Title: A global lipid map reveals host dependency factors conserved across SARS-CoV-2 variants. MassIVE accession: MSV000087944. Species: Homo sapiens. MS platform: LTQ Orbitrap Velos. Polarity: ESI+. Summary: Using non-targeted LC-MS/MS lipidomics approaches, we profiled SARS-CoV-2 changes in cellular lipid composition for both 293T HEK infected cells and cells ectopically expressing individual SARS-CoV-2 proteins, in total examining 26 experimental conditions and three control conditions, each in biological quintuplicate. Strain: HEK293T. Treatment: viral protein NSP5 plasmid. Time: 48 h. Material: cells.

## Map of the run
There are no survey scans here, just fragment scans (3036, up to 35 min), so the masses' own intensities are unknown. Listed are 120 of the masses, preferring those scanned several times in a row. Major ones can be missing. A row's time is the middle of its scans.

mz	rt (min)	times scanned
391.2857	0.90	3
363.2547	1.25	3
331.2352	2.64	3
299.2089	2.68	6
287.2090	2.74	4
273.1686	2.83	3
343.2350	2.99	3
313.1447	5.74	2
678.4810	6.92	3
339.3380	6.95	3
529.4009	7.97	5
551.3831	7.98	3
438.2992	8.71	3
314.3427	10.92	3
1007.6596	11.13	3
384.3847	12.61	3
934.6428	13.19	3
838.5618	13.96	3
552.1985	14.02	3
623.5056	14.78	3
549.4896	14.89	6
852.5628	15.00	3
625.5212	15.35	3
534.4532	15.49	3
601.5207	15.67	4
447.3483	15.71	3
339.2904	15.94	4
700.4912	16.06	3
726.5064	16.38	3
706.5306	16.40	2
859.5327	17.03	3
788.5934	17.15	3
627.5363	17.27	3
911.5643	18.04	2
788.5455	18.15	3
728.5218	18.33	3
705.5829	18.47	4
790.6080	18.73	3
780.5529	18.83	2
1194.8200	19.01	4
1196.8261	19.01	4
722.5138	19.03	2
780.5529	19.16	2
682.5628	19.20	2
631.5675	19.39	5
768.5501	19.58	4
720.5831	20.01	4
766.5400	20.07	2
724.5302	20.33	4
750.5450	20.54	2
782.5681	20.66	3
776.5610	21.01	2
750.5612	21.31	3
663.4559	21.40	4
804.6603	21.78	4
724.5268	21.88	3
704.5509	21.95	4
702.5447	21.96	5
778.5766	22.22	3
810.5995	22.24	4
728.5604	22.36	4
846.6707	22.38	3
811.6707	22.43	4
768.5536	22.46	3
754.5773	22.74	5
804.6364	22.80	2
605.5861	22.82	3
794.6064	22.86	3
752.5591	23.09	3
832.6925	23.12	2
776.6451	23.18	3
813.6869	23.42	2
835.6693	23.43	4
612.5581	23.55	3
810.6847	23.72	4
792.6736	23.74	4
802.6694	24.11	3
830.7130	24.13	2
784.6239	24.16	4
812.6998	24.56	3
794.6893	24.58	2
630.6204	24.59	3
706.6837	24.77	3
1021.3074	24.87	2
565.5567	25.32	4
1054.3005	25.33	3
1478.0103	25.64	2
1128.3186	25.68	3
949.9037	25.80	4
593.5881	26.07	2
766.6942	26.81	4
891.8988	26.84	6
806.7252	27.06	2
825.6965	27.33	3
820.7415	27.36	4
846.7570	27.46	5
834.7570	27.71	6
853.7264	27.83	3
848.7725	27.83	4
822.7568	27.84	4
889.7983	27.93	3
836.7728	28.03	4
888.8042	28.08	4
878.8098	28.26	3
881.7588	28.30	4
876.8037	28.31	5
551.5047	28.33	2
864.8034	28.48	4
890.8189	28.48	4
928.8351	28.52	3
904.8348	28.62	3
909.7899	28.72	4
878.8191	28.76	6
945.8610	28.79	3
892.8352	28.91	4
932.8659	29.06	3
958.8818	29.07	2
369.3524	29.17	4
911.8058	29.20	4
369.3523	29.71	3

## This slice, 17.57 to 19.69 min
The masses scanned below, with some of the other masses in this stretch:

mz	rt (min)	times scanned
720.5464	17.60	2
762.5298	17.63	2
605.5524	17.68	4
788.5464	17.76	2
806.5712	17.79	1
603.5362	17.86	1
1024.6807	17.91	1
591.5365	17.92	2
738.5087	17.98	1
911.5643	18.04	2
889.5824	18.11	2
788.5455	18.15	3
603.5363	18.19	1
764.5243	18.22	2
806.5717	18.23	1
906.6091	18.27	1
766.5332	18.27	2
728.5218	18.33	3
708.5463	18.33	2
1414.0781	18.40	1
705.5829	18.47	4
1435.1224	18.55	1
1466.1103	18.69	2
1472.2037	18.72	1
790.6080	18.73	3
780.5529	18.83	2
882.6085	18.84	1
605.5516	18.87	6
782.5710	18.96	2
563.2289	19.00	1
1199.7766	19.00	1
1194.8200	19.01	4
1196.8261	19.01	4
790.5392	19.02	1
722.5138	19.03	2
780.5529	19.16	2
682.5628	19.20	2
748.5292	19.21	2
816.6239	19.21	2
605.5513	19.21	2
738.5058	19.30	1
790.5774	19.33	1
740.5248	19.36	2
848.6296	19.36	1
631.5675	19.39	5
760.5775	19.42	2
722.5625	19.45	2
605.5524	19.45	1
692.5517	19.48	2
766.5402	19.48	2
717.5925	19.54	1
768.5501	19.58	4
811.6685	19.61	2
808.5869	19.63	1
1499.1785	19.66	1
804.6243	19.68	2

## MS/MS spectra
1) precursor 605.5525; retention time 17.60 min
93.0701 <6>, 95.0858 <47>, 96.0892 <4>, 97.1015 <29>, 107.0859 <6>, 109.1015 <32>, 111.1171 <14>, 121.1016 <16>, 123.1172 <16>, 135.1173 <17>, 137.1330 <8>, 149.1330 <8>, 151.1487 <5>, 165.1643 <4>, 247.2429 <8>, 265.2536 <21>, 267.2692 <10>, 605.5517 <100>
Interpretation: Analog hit: DG 34:1 | [M+H-H2O]+ | delta +28.0313 | +C2H4. 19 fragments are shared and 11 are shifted. Ion formula C39H73O4+. The formula is firmer than the structure.
Peak formulas, by exact mass:
  93.0701 C7H9+
  95.0858 C7H11+
  97.1015 C7H13+
  107.0859 C8H11+
  109.1015 C8H13+
  111.1171 C8H15+
  121.1016 C9H13+
  123.1172 C9H15+
  135.1173 C10H15+
  137.1330 C10H17+
  149.1330 C11H17+
  151.1487 C11H19+
  165.1643 C12H21+
  247.2429 C18H31+
  265.2536 C18H33O+
  267.2692 C18H35O+
  605.5517 C39H73O4+ precursor

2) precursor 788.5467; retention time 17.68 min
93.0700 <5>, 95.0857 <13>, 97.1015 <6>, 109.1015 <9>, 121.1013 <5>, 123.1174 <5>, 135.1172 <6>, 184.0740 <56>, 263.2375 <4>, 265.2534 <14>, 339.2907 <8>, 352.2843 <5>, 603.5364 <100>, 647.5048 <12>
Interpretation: Level 3: PS 36:2 | C42H78NO10P | [M+H]+. Only the total of carbons and double bonds is known.
Peak formulas, by exact mass:
  93.0700 C7H9+
  95.0857 C7H11+
  97.1015 C7H13+
  109.1015 C8H13+
  121.1013 C9H13+
  123.1174 C9H15+
  135.1172 C10H15+
  263.2375 C18H31O+
  265.2534 C18H33O+
  339.2907 C21H39O3+
  603.5364 C39H71O4+
  647.5048 C36H72O7P+

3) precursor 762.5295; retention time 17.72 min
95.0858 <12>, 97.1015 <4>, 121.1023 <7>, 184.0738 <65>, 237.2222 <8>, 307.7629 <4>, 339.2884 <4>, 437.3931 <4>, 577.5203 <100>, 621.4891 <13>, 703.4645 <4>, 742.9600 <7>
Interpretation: Fragments are those of a phosphatidylserine. Mass fits PS 34:1, C40H76NO10P, as [M+H]+.
Peak formulas, by exact mass:
  95.0858 C7H11+
  97.1015 C7H13+
  121.1023 C9H13+
  237.2222 C16H29O+
  577.5203 C37H69O4+
  621.4891 C34H70O7P+

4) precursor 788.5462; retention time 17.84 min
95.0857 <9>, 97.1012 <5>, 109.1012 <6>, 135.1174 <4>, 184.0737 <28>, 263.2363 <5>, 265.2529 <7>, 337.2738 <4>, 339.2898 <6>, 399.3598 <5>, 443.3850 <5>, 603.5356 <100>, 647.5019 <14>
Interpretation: Fragments are those of a phosphatidylserine. Mass fits PS 36:2, C42H78NO10P, as [M+H]+.
Peak formulas, by exact mass:
  95.0857 C7H11+
  97.1012 C7H13+
  109.1012 C8H13+
  135.1174 C10H15+
  265.2529 C18H33O+
  337.2738 C21H37O3+
  339.2898 C21H39O3+
  603.5356 C39H71O4+
  647.5019 C36H72O7P+

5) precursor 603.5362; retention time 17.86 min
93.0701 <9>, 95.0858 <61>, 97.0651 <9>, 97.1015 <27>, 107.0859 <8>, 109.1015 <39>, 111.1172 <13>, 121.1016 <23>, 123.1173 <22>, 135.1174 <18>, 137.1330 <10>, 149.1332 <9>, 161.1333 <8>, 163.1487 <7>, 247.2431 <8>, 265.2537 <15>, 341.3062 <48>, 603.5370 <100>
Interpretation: Composition C39H71O4+; not identified further. Confidence 1.00.
Peak formulas, by exact mass:
  93.0701 C7H9+
  95.0858 C7H11+
  97.0651 C6H9O+
  97.1015 C7H13+
  107.0859 C8H11+
  109.1015 C8H13+
  111.1172 C8H15+
  121.1016 C9H13+
  123.1173 C9H15+
  135.1174 C10H15+
  137.1330 C10H17+
  149.1332 C11H17+
  161.1333 C12H17+
  163.1487 C12H19+
  247.2431 C18H31+
  265.2537 C18H33O+
  341.3062 C21H41O3+
  603.5370 C39H71O4+ precursor

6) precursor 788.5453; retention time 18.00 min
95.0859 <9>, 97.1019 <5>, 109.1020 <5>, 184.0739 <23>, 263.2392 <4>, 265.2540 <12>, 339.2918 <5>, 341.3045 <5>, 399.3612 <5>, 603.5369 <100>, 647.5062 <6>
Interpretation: Fragments are those of a phosphatidylserine. Mass fits PS 36:2, C42H78NO10P, as [M+H]+.
Peak formulas, by exact mass:
  95.0859 C7H11+
  97.1019 C7H13+
  109.1020 C8H13+
  265.2540 C18H33O+
  603.5369 C39H71O4+

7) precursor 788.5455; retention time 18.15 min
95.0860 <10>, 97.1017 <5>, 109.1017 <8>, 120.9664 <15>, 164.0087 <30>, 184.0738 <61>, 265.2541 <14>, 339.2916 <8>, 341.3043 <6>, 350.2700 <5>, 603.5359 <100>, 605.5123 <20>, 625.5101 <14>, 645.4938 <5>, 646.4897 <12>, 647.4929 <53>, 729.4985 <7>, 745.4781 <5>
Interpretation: [M+H]+ of PS 36:2, C42H78NO10P (rule-based lipid annotation). Sum composition; the individual chains are not resolved.
Peak formulas, by exact mass:
  95.0860 C7H11+
  97.1017 C7H13+
  109.1017 C8H13+
  265.2541 C18H33O+
  339.2916 C21H39O3+
  350.2700 C21H36NO3+
  603.5359 C39H71O4+
  625.5101 C40H67NO4+•

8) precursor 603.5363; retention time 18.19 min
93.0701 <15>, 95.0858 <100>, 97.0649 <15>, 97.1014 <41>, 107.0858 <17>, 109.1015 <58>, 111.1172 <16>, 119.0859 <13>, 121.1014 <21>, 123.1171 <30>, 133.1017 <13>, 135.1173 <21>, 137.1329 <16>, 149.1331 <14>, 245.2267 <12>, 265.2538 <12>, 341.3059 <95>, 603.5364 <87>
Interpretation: Composition C39H71O4+; not identified further. Confidence 1.00.
Peak formulas, by exact mass:
  93.0701 C7H9+
  95.0858 C7H11+
  97.0649 C6H9O+
  97.1014 C7H13+
  107.0858 C8H11+
  109.1015 C8H13+
  111.1172 C8H15+
  119.0859 C9H11+
  121.1014 C9H13+
  123.1171 C9H15+
  133.1017 C10H13+
  135.1173 C10H15+
  137.1329 C10H17+
  149.1331 C11H17+
  245.2267 C18H29+
  265.2538 C18H33O+
  341.3059 C21H41O3+
  603.5364 C39H71O4+ precursor

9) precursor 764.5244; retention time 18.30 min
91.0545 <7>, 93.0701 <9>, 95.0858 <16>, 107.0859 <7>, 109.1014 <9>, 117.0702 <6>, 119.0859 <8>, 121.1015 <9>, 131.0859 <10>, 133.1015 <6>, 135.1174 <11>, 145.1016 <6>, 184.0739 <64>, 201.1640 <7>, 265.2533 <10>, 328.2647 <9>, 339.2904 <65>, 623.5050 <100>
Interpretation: Composition C43H75NO8P+; not identified further. Confidence 0.99.
Peak formulas, by exact mass:
  91.0545 C7H7+
  93.0701 C7H9+
  95.0858 C7H11+
  107.0859 C8H11+
  109.1014 C8H13+
  117.0702 C9H9+
  119.0859 C9H11+
  121.1015 C9H13+
  131.0859 C10H11+
  133.1015 C10H13+
  135.1174 C10H15+
  145.1016 C11H13+
  184.0739 C5H15NO4P+
  201.1640 C15H21+
  265.2533 C18H33O+
  328.2647 C22H34NO+
  339.2904 C21H39O3+
  623.5050 C41H67O4+

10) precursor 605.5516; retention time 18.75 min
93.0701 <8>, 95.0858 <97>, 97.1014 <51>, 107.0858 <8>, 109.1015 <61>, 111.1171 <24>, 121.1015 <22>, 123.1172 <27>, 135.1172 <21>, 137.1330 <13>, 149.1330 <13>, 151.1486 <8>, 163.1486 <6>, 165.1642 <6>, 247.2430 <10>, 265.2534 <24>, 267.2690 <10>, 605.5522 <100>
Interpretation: Likely formula C39H74O5 ([M+H-H2O]+, ion C39H73O4+). Confidence 0.95. Class: Glycerolipids.
Peak formulas, by exact mass:
  93.0701 C7H9+
  95.0858 C7H11+
  97.1014 C7H13+
  107.0858 C8H11+
  109.1015 C8H13+
  111.1171 C8H15+
  121.1015 C9H13+
  123.1172 C9H15+
  135.1172 C10H15+
  137.1330 C10H17+
  149.1330 C11H17+
  151.1486 C11H19+
  163.1486 C12H19+
  165.1642 C12H21+
  247.2430 C18H31+
  265.2534 C18H33O+
  267.2690 C18H35O+
  605.5522 C39H73O4+ precursor

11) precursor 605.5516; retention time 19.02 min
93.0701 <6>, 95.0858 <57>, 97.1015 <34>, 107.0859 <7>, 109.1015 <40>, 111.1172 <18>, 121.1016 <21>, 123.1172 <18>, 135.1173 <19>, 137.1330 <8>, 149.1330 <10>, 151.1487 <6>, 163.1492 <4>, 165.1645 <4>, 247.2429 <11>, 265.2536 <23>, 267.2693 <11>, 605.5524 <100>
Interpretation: Likely formula C39H74O5 ([M+H-H2O]+, ion C39H73O4+). Confidence 0.95.
Peak formulas, by exact mass:
  93.0701 C7H9+
  95.0858 C7H11+
  97.1015 C7H13+
  107.0859 C8H11+
  109.1015 C8H13+
  111.1172 C8H15+
  121.1016 C9H13+
  123.1172 C9H15+
  135.1173 C10H15+
  137.1330 C10H17+
  149.1330 C11H17+
  151.1487 C11H19+
  163.1492 C12H19+
  165.1645 C12H21+
  247.2429 C18H31+
  265.2536 C18H33O+
  267.2693 C18H35O+
  605.5524 C39H73O4+ precursor

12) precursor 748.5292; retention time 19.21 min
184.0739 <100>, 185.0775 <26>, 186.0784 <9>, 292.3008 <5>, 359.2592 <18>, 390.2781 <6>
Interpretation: Composition C43H75NO7P+; not identified further. Confidence 0.96. Class: Glycerophospholipids.
Peak formulas, by exact mass:
  184.0739 C5H15NO4P+
  292.3008 C20H38N+
  359.2592 C23H35O3+
  390.2781 C20H41NO4P+

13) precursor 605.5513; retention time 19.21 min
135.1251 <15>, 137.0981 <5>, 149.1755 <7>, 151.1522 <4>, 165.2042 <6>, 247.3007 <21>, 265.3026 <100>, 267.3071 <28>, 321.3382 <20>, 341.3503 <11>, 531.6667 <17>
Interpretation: Composition C39H73O4+; not identified further. A better scan would help confirm this. Much of the strong signal is not assigned to this ion.

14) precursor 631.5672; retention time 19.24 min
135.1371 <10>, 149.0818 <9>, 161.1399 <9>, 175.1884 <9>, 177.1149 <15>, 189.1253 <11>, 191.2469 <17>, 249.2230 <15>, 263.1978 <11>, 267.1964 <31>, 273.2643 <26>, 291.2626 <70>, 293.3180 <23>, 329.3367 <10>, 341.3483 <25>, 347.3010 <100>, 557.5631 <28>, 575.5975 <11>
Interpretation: Ion formula probably C41H75O4+. Much of the strong signal is not assigned to this ion.

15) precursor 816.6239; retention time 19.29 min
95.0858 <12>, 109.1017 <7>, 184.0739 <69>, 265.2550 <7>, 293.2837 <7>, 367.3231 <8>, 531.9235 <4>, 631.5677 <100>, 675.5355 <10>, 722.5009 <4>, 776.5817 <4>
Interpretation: Fragments with one fitting formula: 109.1017 C8H13+, 95.0858 C7H11+.

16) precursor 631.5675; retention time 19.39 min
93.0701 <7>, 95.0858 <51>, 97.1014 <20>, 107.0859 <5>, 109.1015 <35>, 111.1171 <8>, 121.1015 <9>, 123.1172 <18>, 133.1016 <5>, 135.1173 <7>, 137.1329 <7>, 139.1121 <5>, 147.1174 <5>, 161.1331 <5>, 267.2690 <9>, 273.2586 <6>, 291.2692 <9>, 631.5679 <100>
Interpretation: Likely formula C41H76O5 ([M+H-H2O]+, ion C41H75O4+). Confidence 0.88.
Peak formulas, by exact mass:
  93.0701 C7H9+
  95.0858 C7H11+
  97.1014 C7H13+
  107.0859 C8H11+
  109.1015 C8H13+
  111.1171 C8H15+
  121.1015 C9H13+
  123.1172 C9H15+
  133.1016 C10H13+
  135.1173 C10H15+
  137.1329 C10H17+
  139.1121 C9H15O+
  147.1174 C11H15+
  161.1331 C12H17+
  267.2690 C18H35O+
  273.2586 C20H33+
  291.2692 C20H35O+
  631.5679 C41H75O4+ precursor

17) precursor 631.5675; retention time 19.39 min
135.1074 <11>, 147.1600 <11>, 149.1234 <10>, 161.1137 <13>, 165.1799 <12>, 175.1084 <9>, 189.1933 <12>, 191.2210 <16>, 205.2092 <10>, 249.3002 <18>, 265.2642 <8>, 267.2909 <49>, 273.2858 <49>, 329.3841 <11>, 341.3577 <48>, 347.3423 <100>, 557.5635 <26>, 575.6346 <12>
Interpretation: Ion formula probably C41H75O4+. A better scan would help confirm this. Much of the strong signal is not assigned to this ion.

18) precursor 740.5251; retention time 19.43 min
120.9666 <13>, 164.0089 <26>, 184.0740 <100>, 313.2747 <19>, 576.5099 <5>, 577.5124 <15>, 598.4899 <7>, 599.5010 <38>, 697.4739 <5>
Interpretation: Composition C41H75NO8P+; not identified further. Confidence 1.00.
Peak formulas, by exact mass:
  184.0740 C5H15NO4P+
  313.2747 C19H37O3+

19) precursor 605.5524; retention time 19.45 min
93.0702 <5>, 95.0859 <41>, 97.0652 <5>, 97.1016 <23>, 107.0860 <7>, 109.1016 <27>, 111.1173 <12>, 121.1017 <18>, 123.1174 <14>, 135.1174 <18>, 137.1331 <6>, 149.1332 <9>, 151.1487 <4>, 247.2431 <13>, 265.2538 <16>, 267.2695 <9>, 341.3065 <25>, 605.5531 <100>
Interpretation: Likely formula C39H74O5 ([M+H-H2O]+, ion C39H73O4+). Confidence 0.95.
Peak formulas, by exact mass:
  93.0702 C7H9+
  95.0859 C7H11+
  97.0652 C6H9O+
  97.1016 C7H13+
  107.0860 C8H11+
  109.1016 C8H13+
  111.1173 C8H15+
  121.1017 C9H13+
  123.1174 C9H15+
  135.1174 C10H15+
  137.1331 C10H17+
  149.1332 C11H17+
  151.1487 C11H19+
  247.2431 C18H31+
  265.2538 C18H33O+
  267.2695 C18H35O+
  341.3065 C21H41O3+
  605.5531 C39H73O4+ precursor

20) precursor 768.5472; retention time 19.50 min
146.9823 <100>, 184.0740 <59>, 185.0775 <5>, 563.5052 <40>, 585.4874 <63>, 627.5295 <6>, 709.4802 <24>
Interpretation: Ion formula probably C43H77NO8P+. What was isolated is the M+2 isotope of that ion.

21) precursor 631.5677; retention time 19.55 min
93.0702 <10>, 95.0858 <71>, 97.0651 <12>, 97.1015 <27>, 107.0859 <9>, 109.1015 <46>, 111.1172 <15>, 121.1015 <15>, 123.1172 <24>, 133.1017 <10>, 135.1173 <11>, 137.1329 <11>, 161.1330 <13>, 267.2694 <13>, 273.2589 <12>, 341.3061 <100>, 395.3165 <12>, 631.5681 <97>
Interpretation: Likely formula C41H76O5 ([M+H-H2O]+, ion C41H75O4+). Confidence 0.91.
Peak formulas, by exact mass:
  93.0702 C7H9+
  95.0858 C7H11+
  97.0651 C6H9O+
  97.1015 C7H13+
  107.0859 C8H11+
  109.1015 C8H13+
  111.1172 C8H15+
  121.1015 C9H13+
  123.1172 C9H15+
  133.1017 C10H13+
  135.1173 C10H15+
  137.1329 C10H17+
  161.1330 C12H17+
  267.2694 C18H35O+
  273.2589 C20H33+
  341.3061 C21H41O3+
  395.3165 C24H43O4+
  631.5681 C41H75O4+ precursor

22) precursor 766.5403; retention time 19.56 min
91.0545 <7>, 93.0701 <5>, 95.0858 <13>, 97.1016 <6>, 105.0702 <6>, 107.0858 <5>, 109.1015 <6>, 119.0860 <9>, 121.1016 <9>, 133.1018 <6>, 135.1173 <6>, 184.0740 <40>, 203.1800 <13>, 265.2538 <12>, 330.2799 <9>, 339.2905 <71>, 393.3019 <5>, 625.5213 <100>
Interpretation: Composition C43H77NO8P+; not identified further. Confidence 1.00.
Peak formulas, by exact mass:
  91.0545 C7H7+
  93.0701 C7H9+
  95.0858 C7H11+
  97.1016 C7H13+
  105.0702 C8H9+
  107.0858 C8H11+
  109.1015 C8H13+
  119.0860 C9H11+
  121.1016 C9H13+
  133.1018 C10H13+
  135.1173 C10H15+
  184.0740 C5H15NO4P+
  203.1800 C15H23+
  265.2538 C18H33O+
  330.2799 C22H36NO+
  339.2905 C21H39O3+
  393.3019 C24H41O4+
  625.5213 C41H69O4+

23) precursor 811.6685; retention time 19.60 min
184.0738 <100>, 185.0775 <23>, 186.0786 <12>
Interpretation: Fragments are those of a sphingomyelin. Mass fits SM 42:3;O2, C47H91N2O6P, as [M+H]+. Only the total of carbons and double bonds is known.
Peak formulas, by exact mass:
  184.0738 C5H15NO4P+

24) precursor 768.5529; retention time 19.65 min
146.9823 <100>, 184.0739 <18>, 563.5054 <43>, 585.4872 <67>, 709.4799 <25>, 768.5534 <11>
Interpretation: Likely formula C41H80NO8P ([M+Na]+, ion C41H80NNaO8P+). Confidence 0.74.
Peak formulas, by exact mass:
  146.9823 C2H5NaO4P+
  563.5054 C36H67O4+
  585.4872 C36H66NaO4+
  709.4799 C38H71NaO8P+ (C3H9N lost)
  768.5534 C41H80NNaO8P+ precursor

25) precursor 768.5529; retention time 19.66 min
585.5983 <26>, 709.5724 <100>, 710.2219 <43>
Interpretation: Ion formula probably C41H80NNaO8P+. A better scan would help confirm this. Much of the strong signal is not assigned to this ion.

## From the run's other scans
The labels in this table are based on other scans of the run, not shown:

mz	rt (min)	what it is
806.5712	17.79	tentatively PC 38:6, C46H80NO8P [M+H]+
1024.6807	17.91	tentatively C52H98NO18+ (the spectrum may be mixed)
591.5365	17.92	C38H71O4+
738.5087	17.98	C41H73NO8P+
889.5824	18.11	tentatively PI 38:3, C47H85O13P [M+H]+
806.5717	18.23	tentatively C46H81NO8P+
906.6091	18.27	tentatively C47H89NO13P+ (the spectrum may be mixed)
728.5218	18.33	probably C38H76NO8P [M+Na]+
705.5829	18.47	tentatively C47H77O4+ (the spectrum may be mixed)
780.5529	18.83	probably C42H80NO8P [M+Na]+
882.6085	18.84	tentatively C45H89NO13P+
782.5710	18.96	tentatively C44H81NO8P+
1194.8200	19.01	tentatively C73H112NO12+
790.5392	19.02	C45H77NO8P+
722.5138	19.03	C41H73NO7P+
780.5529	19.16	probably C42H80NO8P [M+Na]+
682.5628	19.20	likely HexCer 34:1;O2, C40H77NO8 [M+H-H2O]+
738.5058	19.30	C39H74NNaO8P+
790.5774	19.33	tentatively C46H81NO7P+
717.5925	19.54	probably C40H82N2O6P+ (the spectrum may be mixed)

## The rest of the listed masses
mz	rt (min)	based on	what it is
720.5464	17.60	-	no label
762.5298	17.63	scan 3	PS 34:1, C40H76NO10P [M+H]+
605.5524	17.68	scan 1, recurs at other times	C39H73O4+ (perhaps background, or a peak's tail)
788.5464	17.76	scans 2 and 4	PS 36:2, C42H78NO10P [M+H]+
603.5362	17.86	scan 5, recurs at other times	C39H71O4+ (perhaps background, or a peak's tail)
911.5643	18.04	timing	probably [M+Na]+ of the molecule that gives 889.5824 (tentatively PI 38:3)
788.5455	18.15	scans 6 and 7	PS 36:2, C42H78NO10P [M+H]+
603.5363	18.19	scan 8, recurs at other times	C39H71O4+ (perhaps background, or a peak's tail)
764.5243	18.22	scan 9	C43H75NO8P+
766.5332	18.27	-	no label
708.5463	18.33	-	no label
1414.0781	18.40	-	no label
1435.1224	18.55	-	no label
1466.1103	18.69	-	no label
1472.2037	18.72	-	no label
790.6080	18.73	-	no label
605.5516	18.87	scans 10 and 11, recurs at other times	probably C39H74O5 [M+H-H2O]+ (perhaps background, or a peak's tail)
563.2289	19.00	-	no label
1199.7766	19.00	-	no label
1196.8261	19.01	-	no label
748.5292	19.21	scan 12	C43H75NO7P+
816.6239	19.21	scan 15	no label
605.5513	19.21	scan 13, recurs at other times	probably C39H73O4+ (the spectrum may be mixed) (perhaps background, or a peak's tail)
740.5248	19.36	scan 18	C41H75NO8P+
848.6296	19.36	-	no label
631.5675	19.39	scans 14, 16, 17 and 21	probably C41H76O5 [M+H-H2O]+
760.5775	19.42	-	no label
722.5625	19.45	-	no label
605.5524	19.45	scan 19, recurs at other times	probably C39H74O5 [M+H-H2O]+ (perhaps background, or a peak's tail)
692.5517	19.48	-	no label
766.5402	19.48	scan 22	C43H77NO8P+
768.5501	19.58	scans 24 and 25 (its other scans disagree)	probably C41H80NO8P [M+Na]+
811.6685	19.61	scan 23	SM 42:3;O2, C47H91N2O6P [M+H]+
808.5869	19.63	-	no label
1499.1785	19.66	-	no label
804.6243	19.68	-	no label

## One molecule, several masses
- At 18.11 min, 2 masses probably come from one molecule, tentatively PI 38:3 (C47H85O13P): 889.5824 [M+H]+ and 911.5643 [M+Na]+.